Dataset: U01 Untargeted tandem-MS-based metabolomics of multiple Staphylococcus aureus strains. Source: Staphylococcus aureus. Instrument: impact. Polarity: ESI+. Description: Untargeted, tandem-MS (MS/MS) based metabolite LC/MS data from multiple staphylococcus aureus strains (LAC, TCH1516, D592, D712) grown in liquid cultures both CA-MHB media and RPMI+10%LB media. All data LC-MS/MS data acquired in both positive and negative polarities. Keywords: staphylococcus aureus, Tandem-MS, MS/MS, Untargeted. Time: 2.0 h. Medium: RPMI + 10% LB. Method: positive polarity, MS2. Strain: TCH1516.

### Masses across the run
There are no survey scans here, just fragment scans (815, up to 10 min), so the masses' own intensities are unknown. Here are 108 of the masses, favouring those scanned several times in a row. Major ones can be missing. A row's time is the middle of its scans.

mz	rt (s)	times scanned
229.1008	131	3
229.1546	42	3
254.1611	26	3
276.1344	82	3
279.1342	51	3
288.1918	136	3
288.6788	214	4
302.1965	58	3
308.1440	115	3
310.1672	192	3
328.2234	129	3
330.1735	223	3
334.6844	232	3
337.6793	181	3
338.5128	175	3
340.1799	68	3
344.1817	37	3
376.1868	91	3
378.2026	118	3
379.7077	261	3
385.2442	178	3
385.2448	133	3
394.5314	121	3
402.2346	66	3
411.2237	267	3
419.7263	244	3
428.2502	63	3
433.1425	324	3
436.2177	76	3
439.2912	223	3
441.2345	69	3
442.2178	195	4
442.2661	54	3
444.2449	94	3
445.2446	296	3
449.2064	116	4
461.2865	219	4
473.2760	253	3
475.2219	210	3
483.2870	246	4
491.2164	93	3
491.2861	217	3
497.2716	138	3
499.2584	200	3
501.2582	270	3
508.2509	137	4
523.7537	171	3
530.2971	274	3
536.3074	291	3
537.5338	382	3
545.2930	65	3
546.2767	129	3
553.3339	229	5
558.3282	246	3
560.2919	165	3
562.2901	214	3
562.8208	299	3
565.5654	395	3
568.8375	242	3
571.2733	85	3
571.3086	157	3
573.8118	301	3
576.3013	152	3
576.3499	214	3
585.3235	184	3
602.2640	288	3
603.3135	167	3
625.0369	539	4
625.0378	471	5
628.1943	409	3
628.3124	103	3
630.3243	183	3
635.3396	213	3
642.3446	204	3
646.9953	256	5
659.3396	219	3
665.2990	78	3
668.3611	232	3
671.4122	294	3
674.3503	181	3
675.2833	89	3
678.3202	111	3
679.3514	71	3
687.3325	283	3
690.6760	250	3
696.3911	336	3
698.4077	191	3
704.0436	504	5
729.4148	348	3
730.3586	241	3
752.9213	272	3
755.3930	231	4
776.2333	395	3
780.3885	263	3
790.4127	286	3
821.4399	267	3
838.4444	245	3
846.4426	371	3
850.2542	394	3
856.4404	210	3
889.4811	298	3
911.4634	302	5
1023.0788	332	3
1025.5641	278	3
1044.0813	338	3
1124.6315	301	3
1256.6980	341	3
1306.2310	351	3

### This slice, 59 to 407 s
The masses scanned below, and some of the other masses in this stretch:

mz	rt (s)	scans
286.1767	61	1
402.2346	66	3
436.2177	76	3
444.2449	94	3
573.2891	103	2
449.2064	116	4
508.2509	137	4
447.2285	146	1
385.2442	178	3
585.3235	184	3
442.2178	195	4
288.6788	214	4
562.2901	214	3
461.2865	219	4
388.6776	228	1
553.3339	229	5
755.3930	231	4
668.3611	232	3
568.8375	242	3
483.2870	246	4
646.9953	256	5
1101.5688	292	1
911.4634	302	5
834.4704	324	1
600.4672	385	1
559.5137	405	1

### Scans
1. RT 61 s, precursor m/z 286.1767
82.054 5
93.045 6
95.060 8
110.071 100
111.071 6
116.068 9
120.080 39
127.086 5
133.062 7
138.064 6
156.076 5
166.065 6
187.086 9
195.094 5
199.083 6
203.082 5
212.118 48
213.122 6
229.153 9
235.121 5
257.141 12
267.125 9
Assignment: Likely formula C13H23N3O4 ([M+H]+, ion C13H24N3O4+). This scan alone may not settle the call.
Candidates for C13H23N3O4 [M+H]+, with the chance of each: Gly-Pro-Ile, CCC(C)C(NC(=O)C1CCCN1C(=O)CN)C(=O)O, p=15%; Gly-Pro-Leu, CC(C)CC(NC(=O)C1CCCN1C(=O)CN)C(=O)O, p=11%; none of these, p=74%
Peaks: 93.045 C5H5N2+ (loss of C8H19NO4); 95.060 C5H7N2+ (loss of C8H17NO4); 110.071 C5H8N3+ (loss of C8H16O4); 120.080 C8H10N+ (loss of C5H14N2O4); 127.086 C6H11N2O+ (loss of C7H13NO3); 156.076 C6H10N3O2+ (loss of C7H14O2); 187.086 C11H11N2O+; 229.153 C11H21N2O3+ (loss of C2H3NO)

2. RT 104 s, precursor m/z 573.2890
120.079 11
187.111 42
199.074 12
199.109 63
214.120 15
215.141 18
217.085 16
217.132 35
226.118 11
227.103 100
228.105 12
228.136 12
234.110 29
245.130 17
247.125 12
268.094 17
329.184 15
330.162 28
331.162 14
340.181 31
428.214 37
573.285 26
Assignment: Likely formula C24H40N6O10 ([M+H]+, ion C24H41N6O10+).
Peaks: 187.111 C13H15O+; 199.109 C9H15N2O3+; 217.132 C13H17N2O+; 226.118 C10H16N3O3+; 245.130 C14H17N2O2+; 247.125 C17H15N2+; 330.162 C9H24N5O8+; 340.181 C11H26N5O7+; 573.285 precursor

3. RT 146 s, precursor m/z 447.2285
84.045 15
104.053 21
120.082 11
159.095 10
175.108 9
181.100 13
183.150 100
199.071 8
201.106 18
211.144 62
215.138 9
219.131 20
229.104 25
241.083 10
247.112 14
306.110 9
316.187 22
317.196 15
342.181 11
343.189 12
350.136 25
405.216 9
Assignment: Likely formula C19H34N4O6S ([M+H]+, ion C19H35N4O6S+).
Peaks: 84.045 C4H6NO+; 104.053 C4H10NS+; 159.095 C7H15N2S+; 175.108 C7H15N2O3+; 183.150 C10H19N2O+; 199.071 C8H11N2O4+; 201.106 C9H17N2OS+; 211.144 C11H19N2O2+; 215.138 C10H19N2O3+; 229.104 C15H17S+; 241.083 C10H13N2O5+; 247.112 C10H19N2O3S+; 306.110 C11H20N3O5S+ (loss of C8H15NO); 350.136 C13H24N3O6S+ (loss of C6H11N); 405.216 C17H33N4O5S+ (loss of C2H2O)

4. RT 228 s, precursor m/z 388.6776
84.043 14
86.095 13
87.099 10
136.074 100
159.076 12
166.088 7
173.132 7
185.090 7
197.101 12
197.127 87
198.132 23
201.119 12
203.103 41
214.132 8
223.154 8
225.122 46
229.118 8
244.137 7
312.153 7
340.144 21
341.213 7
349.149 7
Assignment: Fragments with one fitting formula: 86.095 C5H12N+.

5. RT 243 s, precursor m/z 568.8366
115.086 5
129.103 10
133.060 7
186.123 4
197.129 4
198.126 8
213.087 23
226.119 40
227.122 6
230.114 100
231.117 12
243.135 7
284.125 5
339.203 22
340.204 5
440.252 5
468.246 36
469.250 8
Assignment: Fragments with one fitting formula: 129.103 C6H13N2O+, 115.086 C5H11N2O+.

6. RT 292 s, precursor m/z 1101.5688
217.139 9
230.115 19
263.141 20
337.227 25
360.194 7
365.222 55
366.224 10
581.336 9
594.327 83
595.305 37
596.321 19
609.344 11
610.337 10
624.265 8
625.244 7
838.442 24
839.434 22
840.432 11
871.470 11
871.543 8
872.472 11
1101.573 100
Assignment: Tentative composition C55H78N11O13+. What was isolated is the M+1 isotope of that ion.

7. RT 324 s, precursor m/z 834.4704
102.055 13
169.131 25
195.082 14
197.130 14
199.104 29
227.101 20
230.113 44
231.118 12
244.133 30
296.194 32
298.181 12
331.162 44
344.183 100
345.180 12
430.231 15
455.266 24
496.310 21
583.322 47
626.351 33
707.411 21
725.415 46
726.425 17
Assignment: Fragments with one fitting formula: 102.055 C4H8NO2+.

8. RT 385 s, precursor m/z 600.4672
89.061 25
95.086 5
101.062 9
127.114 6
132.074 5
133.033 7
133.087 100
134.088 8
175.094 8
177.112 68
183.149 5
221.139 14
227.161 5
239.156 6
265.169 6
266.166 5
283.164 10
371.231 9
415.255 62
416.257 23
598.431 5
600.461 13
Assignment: Tentative composition C30H66NO10+. This spectrum alone may not be enough to confirm it.
Candidates for C30H62O10 [M+NH4]+, with the chance of each: Polidocanol, CCCCCCCCCCCCOCCOCCOCCOCCOCCOCCOCCOCCOCCO, p=48%; none of these, p=52%
Peaks: 95.086 C7H11+; 133.087 C6H13O3+; 177.112 C8H17O4+; 221.139 C10H21O5+; 415.255 C18H39O10+ (loss of C12H27N); 600.461 precursor

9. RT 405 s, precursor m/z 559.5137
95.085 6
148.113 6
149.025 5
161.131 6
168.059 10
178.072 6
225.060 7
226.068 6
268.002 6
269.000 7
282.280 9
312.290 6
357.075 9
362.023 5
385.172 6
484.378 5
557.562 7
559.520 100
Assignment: Tentative composition C34H68N2NaO2+. This ion alone may not settle the call.

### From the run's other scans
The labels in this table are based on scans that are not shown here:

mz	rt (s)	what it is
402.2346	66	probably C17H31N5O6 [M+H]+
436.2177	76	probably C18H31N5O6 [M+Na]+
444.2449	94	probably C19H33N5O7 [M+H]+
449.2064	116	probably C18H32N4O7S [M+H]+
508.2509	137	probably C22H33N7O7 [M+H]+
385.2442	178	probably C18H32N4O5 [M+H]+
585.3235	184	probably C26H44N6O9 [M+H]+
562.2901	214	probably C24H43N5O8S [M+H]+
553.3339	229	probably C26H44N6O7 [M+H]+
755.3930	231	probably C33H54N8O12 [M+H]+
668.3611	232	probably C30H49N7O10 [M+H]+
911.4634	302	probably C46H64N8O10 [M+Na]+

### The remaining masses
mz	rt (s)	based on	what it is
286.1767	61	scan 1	probably C13H23N3O4 [M+H]+
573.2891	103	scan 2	probably C24H40N6O10 [M+H]+
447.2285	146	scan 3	probably C19H34N4O6S [M+H]+
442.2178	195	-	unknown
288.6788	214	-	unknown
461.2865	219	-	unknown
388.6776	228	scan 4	unknown
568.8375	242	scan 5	unknown
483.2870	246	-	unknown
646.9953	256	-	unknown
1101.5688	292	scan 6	perhaps an isotope peak of C55H78N11O13+
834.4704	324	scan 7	unknown
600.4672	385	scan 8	tentatively C30H66NO10+
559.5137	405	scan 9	tentatively C34H68N2NaO2+